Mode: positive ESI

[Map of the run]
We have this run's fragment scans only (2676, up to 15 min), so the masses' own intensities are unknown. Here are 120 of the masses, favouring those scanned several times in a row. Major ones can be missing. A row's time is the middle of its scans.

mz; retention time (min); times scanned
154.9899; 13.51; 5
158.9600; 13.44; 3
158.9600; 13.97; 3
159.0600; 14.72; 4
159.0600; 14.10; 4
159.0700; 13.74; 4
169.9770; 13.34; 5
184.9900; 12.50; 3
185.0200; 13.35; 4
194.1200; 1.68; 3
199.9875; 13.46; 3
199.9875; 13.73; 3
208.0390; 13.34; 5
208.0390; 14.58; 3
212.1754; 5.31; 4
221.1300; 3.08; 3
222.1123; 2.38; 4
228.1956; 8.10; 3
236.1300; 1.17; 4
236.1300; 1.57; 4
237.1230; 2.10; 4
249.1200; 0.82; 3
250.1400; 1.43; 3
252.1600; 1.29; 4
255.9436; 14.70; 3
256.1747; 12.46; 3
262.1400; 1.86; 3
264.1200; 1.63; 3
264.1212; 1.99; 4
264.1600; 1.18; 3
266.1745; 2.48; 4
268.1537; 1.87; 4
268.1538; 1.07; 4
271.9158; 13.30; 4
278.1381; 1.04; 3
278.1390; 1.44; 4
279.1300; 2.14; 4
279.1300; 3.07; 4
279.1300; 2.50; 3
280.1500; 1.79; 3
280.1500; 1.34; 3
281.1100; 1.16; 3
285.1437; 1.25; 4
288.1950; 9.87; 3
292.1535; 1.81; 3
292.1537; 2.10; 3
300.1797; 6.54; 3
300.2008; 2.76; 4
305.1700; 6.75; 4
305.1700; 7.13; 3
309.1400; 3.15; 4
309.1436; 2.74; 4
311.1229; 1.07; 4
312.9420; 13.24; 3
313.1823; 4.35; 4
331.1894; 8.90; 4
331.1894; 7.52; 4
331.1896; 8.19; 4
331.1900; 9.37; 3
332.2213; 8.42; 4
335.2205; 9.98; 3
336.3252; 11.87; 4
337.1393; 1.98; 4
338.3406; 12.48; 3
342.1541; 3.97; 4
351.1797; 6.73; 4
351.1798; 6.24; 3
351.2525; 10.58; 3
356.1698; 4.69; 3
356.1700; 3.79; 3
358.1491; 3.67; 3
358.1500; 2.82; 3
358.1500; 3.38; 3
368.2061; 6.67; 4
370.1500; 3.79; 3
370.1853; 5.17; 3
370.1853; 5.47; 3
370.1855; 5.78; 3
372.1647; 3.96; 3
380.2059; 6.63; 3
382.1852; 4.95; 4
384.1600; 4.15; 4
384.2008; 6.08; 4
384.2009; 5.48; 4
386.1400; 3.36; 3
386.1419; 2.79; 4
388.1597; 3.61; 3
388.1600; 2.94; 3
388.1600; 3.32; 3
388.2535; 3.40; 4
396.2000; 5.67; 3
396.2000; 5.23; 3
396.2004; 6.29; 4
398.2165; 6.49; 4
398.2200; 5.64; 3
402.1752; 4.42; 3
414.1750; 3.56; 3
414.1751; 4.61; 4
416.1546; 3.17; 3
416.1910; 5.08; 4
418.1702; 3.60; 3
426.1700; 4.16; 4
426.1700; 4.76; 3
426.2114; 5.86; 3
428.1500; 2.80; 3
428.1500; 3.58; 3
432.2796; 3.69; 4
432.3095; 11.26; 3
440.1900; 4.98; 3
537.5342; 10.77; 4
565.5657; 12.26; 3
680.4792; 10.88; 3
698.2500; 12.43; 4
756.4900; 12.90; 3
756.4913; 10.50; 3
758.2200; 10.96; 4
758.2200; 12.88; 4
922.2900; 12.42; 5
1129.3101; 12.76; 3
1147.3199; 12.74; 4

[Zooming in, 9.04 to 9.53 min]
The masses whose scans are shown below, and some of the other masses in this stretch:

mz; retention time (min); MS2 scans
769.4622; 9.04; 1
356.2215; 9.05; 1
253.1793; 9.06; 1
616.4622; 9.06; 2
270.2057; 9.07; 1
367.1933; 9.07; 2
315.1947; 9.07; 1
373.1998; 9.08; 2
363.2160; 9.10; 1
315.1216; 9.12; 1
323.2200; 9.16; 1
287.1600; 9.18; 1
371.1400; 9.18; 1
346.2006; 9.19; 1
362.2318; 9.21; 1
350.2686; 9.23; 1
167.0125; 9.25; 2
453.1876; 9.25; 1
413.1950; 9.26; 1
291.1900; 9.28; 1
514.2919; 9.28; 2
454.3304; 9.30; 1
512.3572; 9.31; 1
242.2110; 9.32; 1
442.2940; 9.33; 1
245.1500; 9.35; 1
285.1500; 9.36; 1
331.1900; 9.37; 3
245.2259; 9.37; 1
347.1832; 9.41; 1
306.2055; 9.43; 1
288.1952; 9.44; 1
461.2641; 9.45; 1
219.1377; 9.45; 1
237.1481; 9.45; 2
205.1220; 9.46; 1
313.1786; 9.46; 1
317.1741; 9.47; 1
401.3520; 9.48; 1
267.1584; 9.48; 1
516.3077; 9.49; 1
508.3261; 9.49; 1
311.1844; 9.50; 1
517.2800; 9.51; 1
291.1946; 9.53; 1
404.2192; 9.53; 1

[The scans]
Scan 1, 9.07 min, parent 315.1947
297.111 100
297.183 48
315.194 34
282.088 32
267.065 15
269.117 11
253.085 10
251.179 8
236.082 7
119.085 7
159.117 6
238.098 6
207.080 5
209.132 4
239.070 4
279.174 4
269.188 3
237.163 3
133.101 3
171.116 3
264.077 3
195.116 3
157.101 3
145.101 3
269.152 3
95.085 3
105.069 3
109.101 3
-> The ion is C20H27O3+. Much of the strong signal is not assigned to this ion.

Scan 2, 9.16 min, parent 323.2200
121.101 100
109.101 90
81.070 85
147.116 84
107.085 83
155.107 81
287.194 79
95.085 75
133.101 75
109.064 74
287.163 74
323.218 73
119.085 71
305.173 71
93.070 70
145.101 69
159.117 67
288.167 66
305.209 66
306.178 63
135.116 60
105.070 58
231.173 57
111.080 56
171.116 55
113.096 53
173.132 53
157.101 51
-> C19H31O4+; most likely C19H30O4 as [M+H]+. No structure assigned. This scan alone may not settle the call. Estimated probability 0.82.
Assigned peaks: m/z 81.070 C6H9+; m/z 93.070 C7H9+; m/z 95.085 C7H11+; m/z 105.070 C8H9+; m/z 107.085 C8H11+; m/z 109.064 C7H9O+; m/z 109.101 C8H13+; m/z 111.080 C7H11O+; m/z 113.096 C7H13O+; m/z 119.085 C9H11+; m/z 135.116 C10H15+; m/z 147.116 C11H15+; m/z 155.107 C9H15O2+; m/z 157.101 C12H13+; m/z 159.117 C12H15+; m/z 171.116 C13H15+; m/z 173.132 C13H17+; m/z 231.173 C16H23O+ (loss of C3H8O3); m/z 323.218 C19H31O4+ precursor

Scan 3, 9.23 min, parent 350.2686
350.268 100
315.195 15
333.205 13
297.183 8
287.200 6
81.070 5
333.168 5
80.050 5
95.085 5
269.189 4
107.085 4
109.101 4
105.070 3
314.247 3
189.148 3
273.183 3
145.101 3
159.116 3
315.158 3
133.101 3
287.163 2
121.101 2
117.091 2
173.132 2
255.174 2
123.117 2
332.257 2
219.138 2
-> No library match. Formula: undetermined. Mass differences fit H2O to 332.257, 2 H2O to 314.247. Fragments with one fitting formula: 173.132 C13H17+, 159.116 C12H15+, 123.117 C9H15+, 117.091 C6H13O2+, 109.101 C8H13+, 107.085 C8H11+, 105.070 C8H9+, 95.085 C7H11+, 81.070 C6H9+, 80.050 C5H6N+.

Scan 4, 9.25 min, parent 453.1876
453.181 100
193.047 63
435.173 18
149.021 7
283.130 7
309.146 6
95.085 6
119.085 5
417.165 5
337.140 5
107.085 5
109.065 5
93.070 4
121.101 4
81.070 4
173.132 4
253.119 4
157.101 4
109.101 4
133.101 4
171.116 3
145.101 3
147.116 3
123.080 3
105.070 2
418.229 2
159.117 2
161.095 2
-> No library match. Formula candidates: C24H30NaO7+ 0.81. If right, neutral C24H30O7, [M+Na]+. Under C24H30NaO7+: assigned ions: 337.140 C19H22NaO4+, 309.146 C18H22NaO3+, 283.130 C16H20NaO3+, 253.119 C15H18NaO2+, 193.047 C8H10NaO4+, 173.132 C13H17+, 171.116 C13H15+, 157.101 C12H13+, 149.021 C6H6NaO3+, 147.116 C11H15+, 123.080 C8H11O+, 119.085 C9H11+, 109.101 C8H13+, 109.065 C7H9O+, 107.085 C8H11+, 95.085 C7H11+, 93.070 C7H9+, 81.070 C6H9+.

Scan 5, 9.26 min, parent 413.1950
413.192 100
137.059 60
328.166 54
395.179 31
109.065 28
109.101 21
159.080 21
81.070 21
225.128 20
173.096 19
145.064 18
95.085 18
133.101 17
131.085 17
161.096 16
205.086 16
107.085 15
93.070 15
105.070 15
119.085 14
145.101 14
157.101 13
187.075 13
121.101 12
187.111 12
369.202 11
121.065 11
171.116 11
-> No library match. Formula: undetermined. Fragments with one fitting formula: 171.116 C13H15+, 157.101 C12H13+, 131.085 C10H11+, 121.065 C8H9O+, 119.085 C9H11+, 109.101 C8H13+, 109.065 C7H9O+, 107.085 C8H11+, 105.070 C8H9+, 95.085 C7H11+, 93.070 C7H9+, 81.070 C6H9+.

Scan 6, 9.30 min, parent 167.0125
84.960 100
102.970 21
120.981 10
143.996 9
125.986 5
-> Likely inorganic or metal-containing ion. Estimated probability 0.80.

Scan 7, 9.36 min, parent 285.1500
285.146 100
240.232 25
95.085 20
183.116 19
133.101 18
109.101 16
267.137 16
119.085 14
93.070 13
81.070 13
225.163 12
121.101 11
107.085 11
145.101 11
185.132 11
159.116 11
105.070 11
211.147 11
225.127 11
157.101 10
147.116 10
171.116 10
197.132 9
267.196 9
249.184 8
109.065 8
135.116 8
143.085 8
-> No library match. Formula: undetermined. Fragments with one fitting formula: 171.116 C13H15+, 159.116 C12H15+, 157.101 C12H13+, 147.116 C11H15+, 143.085 C11H11+, 135.116 C10H15+, 119.085 C9H11+, 109.101 C8H13+, 109.065 C7H9O+, 107.085 C8H11+, 105.070 C8H9+, 95.085 C7H11+, 93.070 C7H9+, 81.070 C6H9+.

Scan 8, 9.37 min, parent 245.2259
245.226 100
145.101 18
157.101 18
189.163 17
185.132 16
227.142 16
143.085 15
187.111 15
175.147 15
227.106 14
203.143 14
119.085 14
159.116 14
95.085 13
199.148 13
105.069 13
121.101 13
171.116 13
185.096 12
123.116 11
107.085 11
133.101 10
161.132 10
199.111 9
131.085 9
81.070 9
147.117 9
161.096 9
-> Best ion formula, uncertain: C18H29+. Estimated probability 0.53.
Assigned peaks: m/z 81.070 C6H9+; m/z 95.085 C7H11+; m/z 105.069 C8H9+; m/z 107.085 C8H11+; m/z 119.085 C9H11+; m/z 123.116 C9H15+; m/z 131.085 C10H11+; m/z 147.117 C11H15+ (loss of C7H14); m/z 159.116 C12H15+ (loss of C6H14); m/z 161.132 C12H17+ (loss of C6H12); m/z 175.147 C13H19+ (loss of C5H10); m/z 189.163 C14H21+ (loss of C4H8); m/z 245.226 C18H29+ precursor

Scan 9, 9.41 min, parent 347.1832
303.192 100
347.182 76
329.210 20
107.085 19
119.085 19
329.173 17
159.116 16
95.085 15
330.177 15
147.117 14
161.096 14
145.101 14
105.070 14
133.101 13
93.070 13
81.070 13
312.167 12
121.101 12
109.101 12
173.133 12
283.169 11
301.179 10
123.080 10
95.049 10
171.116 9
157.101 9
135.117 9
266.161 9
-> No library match. Formula candidates: C18H28NaO5+ 0.12. Mass differences fit H2O to 329.173, CH2O2 to 301.179. Fragments with one fitting formula: 173.133 C13H17+, 171.116 C13H15+, 159.116 C12H15+, 157.101 C12H13+, 147.117 C11H15+, 135.117 C10H15+, 123.080 C8H11O+, 119.085 C9H11+, 109.101 C8H13+, 107.085 C8H11+, 105.070 C8H9+, 95.085 C7H11+, 95.049 C6H7O+, 93.070 C7H9+, 81.070 C6H9+.

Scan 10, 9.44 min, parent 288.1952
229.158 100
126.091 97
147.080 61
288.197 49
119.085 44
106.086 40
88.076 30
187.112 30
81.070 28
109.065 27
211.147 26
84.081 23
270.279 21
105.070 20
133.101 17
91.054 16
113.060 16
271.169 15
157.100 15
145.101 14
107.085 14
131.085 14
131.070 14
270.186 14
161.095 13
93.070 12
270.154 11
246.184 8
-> The ion is C18H26NO2+. Estimated probability 0.99.
Assigned peaks: m/z 81.070 C6H9+; m/z 84.081 C5H10N+; m/z 88.076 C4H10NO+; m/z 91.054 C7H7+; m/z 93.070 C7H9+; m/z 105.070 C8H9+; m/z 106.086 C4H12NO2+; m/z 107.085 C8H11+; m/z 109.065 C7H9O+; m/z 113.060 C6H9O2+; m/z 119.085 C9H11+; m/z 126.091 C7H12NO+; m/z 131.085 C10H11+; m/z 147.080 C10H11O+; m/z 157.100 C12H13+; m/z 161.095 C11H13O+; m/z 187.112 C13H15O+; m/z 211.147 C16H19+ (loss of C2H7NO2); m/z 229.158 C16H21O+ (loss of C2H5NO); m/z 246.184 C16H24NO+ (loss of C2H2O); m/z 271.169 C18H23O2+ (loss of NH3); m/z 288.197 C18H26NO2+ precursor

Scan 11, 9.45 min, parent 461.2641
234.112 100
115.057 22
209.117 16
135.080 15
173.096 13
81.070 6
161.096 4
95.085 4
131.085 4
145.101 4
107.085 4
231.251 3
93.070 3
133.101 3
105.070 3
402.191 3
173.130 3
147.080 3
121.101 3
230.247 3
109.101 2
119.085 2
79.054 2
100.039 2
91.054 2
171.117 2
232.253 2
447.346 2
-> C25H37N2O6+; most likely C25H33NO6 as [M+NH4]+. No structure assigned. This scan alone may not settle the call. Estimated probability 0.83.
Assigned peaks: m/z 81.070 C6H9+; m/z 95.085 C7H11+; m/z 135.080 C9H11O+; m/z 161.096 C11H13O+; m/z 173.096 C12H13O+; m/z 209.117 C12H17O3+; m/z 234.112 C13H16NO3+
Chance of each structure for C25H33NO6 [M+NH4]+: CC(C)OCC(O)COc1ccc(C(C)(C)c2ccc(OCC3CNC(=O)O3)cc2)cc1 (in silico) (16%); not listed (84%)

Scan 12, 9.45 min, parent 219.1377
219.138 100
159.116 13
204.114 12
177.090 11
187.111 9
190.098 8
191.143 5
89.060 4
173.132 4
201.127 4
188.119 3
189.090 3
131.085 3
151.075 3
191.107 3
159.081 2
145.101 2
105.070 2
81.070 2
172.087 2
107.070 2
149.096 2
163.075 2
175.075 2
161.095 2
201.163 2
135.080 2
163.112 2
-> The ion is C14H19O2+. Estimated probability 1.00.
Assigned peaks: m/z 81.070 C6H9+; m/z 105.070 C8H9+; m/z 131.085 C10H11+ (loss of C4H8O2); m/z 135.080 C9H11O+ (loss of C5H8O); m/z 149.096 C10H13O+ (loss of C4H6O); m/z 151.075 C9H11O2+ (loss of C5H8); m/z 159.081 C11H11O+ (loss of C3H8O); m/z 159.116 C12H15+ (loss of C2H4O2); m/z 161.095 C11H13O+ (loss of C3H6O); m/z 163.075 C10H11O2+ (loss of C4H8); m/z 163.112 C11H15O+ (loss of C3H4O); m/z 172.087 C12H12O+•; m/z 173.132 C13H17+ (loss of CH2O2); m/z 175.075 C11H11O2+ (loss of C3H8); m/z 177.090 C11H13O2+ (loss of C3H6); m/z 187.111 C13H15O+ (loss of CH4O); m/z 188.119 C13H16O+•; m/z 189.090 C12H13O2+ (loss of C2H6); m/z 190.098 C12H14O2+•; m/z 191.107 C12H15O2+ (loss of C2H4); m/z 191.143 C13H19O+ (loss of CO); m/z 201.127 C14H17O+ (loss of H2O); m/z 204.114 C13H16O2+•; m/z 219.138 C14H19O2+ precursor

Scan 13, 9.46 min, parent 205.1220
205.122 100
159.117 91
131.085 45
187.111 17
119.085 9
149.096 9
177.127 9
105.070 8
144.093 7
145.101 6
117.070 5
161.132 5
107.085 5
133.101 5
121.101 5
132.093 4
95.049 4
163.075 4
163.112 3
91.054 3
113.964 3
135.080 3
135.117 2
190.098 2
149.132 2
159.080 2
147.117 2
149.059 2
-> The ion is C13H17O2+. Estimated probability 1.00.
Assigned peaks: m/z 95.049 C6H7O+; m/z 105.070 C8H9+; m/z 107.085 C8H11+ (loss of C5H6O2); m/z 117.070 C9H9+ (loss of C4H8O2); m/z 119.085 C9H11+ (loss of C4H6O2); m/z 131.085 C10H11+ (loss of C3H6O2); m/z 149.096 C10H13O+ (loss of C3H4O); m/z 159.117 C12H15+ (loss of CH2O2); m/z 161.132 C12H17+ (loss of CO2); m/z 177.127 C12H17O+ (loss of CO); m/z 187.111 C13H15O+ (loss of H2O); m/z 205.122 C13H17O2+ precursor

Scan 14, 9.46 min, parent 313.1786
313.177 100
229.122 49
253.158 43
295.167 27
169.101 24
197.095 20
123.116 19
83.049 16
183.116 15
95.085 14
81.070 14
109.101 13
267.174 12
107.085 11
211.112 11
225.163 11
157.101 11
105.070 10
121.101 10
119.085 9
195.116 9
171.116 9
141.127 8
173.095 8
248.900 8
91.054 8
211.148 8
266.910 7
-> The ion is C20H25O3+. Estimated probability 1.00.
Assigned peaks: m/z 81.070 C6H9+; m/z 83.049 C5H7O+; m/z 91.054 C7H7+; m/z 95.085 C7H11+; m/z 105.070 C8H9+; m/z 107.085 C8H11+; m/z 109.101 C8H13+; m/z 119.085 C9H11+; m/z 123.116 C9H15+; m/z 141.127 C9H17O+; m/z 157.101 C12H13+; m/z 169.101 C13H13+; m/z 171.116 C13H15+; m/z 173.095 C12H13O+; m/z 183.116 C14H15+; m/z 195.116 C15H15+; m/z 197.095 C14H13O+; m/z 211.112 C15H15O+; m/z 211.148 C16H19+; m/z 225.163 C17H21+ (loss of C3H4O3); m/z 229.122 C15H17O2+ (loss of C5H8O); m/z 253.158 C18H21O+ (loss of C2H4O2); m/z 267.174 C19H23O+ (loss of CH2O2); m/z 313.177 C20H25O3+ precursor

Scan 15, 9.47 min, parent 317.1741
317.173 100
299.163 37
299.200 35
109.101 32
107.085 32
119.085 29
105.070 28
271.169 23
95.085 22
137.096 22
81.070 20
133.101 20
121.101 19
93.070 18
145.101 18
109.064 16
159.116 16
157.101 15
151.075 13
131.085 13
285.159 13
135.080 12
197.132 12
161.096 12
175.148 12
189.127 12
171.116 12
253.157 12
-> The ion is C19H25O4+. Estimated probability 1.00.
Assigned peaks: m/z 81.070 C6H9+; m/z 93.070 C7H9+; m/z 95.085 C7H11+; m/z 105.070 C8H9+; m/z 107.085 C8H11+; m/z 109.064 C7H9O+; m/z 109.101 C8H13+; m/z 119.085 C9H11+; m/z 131.085 C10H11+; m/z 135.080 C9H11O+; m/z 137.096 C9H13O+; m/z 151.075 C9H11O2+; m/z 157.101 C12H13+; m/z 159.116 C12H15+; m/z 161.096 C11H13O+; m/z 171.116 C13H15+; m/z 175.148 C13H19+; m/z 189.127 C13H17O+; m/z 197.132 C15H17+; m/z 253.157 C18H21O+ (loss of CH2O2 + H2O); m/z 271.169 C18H23O2+ (loss of CH2O2); m/z 299.163 C19H23O3+ (loss of H2O); m/z 317.173 C19H25O4+ precursor

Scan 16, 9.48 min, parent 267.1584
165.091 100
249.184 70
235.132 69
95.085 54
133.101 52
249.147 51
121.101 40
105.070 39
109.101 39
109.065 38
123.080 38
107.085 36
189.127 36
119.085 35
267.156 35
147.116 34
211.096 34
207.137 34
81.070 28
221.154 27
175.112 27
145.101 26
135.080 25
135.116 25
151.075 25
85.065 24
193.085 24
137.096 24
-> C15H23O4+; most likely C15H22O4 as [M+H]+. No structure assigned. Estimated probability 0.88.
Assigned peaks: m/z 81.070 C6H9+; m/z 85.065 C5H9O+; m/z 95.085 C7H11+; m/z 105.070 C8H9+; m/z 107.085 C8H11+; m/z 109.065 C7H9O+; m/z 109.101 C8H13+; m/z 119.085 C9H11+; m/z 123.080 C8H11O+; m/z 135.080 C9H11O+; m/z 135.116 C10H15+; m/z 137.096 C9H13O+; m/z 147.116 C11H15+; m/z 151.075 C9H11O2+; m/z 165.091 C10H13O2+; m/z 175.112 C12H15O+ (loss of C3H8O3); m/z 189.127 C13H17O+ (loss of C2H6O3); m/z 193.085 C11H13O3+ (loss of C4H10O); m/z 207.137 C13H19O2+ (loss of C2H4O2); m/z 211.096 C11H15O4+ (loss of C4H8); m/z 221.154 C14H21O2+ (loss of CH2O2); m/z 235.132 C14H19O3+ (loss of CH4O); m/z 249.147 C15H21O3+ (loss of H2O); m/z 267.156 C15H23O4+ precursor

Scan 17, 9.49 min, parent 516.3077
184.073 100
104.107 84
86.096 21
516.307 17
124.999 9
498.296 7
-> Fragments are those of a lysophosphatidylcholine. Mass fits LPC 18:4, C26H46NO7P, as [M+H]+. The chain is known only by its carbons and double bonds.
Assigned peaks: m/z 86.096 C5H12N+; m/z 104.107 C5H14NO+; m/z 124.999 C2H6O4P+; m/z 184.073 C5H15NO4P+; m/z 498.296 C26H45NO6P+ (loss of H2O); m/z 516.307 C26H47NO7P+ precursor

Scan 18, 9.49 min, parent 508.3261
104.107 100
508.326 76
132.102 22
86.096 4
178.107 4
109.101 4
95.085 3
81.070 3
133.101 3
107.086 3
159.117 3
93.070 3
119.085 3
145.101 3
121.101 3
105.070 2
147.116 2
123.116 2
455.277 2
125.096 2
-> The ion is C28H46NO7+. Estimated probability 0.93.
Assigned peaks: m/z 86.096 C5H12N+; m/z 104.107 C5H14NO+; m/z 132.102 C6H14NO2+; m/z 178.107 C7H16NO4+; m/z 508.326 C28H46NO7+ precursor

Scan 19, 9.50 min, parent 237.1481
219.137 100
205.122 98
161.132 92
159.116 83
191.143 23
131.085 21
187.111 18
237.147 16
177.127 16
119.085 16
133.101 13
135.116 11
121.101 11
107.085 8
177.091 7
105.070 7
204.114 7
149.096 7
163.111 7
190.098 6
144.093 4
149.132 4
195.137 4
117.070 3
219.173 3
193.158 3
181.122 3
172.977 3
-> C14H21O3+; most likely C14H20O3 as [M+H]+. No structure assigned. Estimated probability 0.90.
Assigned peaks: m/z 105.070 C8H9+; m/z 107.085 C8H11+; m/z 119.085 C9H11+; m/z 131.085 C10H11+; m/z 135.116 C10H15+; m/z 149.096 C10H13O+ (loss of C4H8O2); m/z 149.132 C11H17+ (loss of C3H4O3); m/z 159.116 C12H15+ (loss of C2H6O3); m/z 161.132 C12H17+ (loss of C2H4O3); m/z 163.111 C11H15O+ (loss of C3H6O2); m/z 177.091 C11H13O2+ (loss of C3H8O); m/z 177.127 C12H17O+ (loss of C2H4O2); m/z 187.111 C13H15O+; m/z 191.143 C13H19O+ (loss of CH2O2); m/z 205.122 C13H17O2+ (loss of CH4O); m/z 219.137 C14H19O2+ (loss of H2O); m/z 237.147 C14H21O3+ precursor

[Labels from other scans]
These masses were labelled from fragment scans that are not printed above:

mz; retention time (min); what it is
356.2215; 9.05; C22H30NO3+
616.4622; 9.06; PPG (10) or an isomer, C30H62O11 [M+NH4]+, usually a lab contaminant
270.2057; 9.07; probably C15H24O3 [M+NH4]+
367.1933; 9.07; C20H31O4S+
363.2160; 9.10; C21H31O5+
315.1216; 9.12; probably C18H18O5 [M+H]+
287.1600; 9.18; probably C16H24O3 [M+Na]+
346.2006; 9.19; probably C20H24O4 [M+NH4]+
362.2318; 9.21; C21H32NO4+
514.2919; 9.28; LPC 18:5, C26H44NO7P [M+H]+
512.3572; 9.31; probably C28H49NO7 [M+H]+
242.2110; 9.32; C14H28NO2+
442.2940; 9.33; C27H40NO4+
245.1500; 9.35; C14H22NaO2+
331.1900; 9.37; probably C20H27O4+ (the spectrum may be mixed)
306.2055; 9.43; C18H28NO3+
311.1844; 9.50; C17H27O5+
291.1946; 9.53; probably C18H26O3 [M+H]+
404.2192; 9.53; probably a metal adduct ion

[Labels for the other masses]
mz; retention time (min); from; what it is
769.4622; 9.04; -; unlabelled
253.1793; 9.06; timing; probably [M+H]+ of the molecule that gives 270.2057 (C15H24O3)
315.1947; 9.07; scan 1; probably C20H27O3+ (the spectrum may be mixed)
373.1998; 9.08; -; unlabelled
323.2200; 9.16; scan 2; probably C19H30O4 [M+H]+
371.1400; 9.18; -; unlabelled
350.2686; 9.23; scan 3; unlabelled
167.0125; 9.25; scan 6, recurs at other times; probably an inorganic or metal-containing ion (perhaps background, or a peak's tail)
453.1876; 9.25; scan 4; unlabelled
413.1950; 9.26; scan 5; unlabelled
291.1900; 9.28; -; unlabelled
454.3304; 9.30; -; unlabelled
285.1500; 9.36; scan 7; unlabelled
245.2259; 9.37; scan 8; tentatively C18H29+
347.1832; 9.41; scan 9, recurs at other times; unlabelled (perhaps background, or a peak's tail)
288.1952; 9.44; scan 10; C18H26NO2+
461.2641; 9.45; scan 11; probably C25H33NO6 [M+NH4]+
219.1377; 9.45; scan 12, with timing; probably [M+H-H2O]+ of the molecule that gives 237.1481 (C14H20O3)
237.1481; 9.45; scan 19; probably C14H20O3 [M+H]+
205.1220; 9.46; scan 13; C13H17O2+
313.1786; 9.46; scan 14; C20H25O3+
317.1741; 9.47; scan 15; C19H25O4+
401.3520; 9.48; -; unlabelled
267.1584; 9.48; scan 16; probably C15H22O4 [M+H]+
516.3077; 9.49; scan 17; LPC 18:4, C26H46NO7P [M+H]+
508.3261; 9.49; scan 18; C28H46NO7+
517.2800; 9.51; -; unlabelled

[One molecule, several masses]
- At 9.07 min, 2 masses probably come from one molecule, C15H24O3: 270.2057 [M+NH4]+ and 253.1793 [M+H]+.
- At 9.45 min, 2 masses probably come from one molecule, C14H20O3: 237.1481 [M+H]+ and 219.1377 [M+H-H2O]+.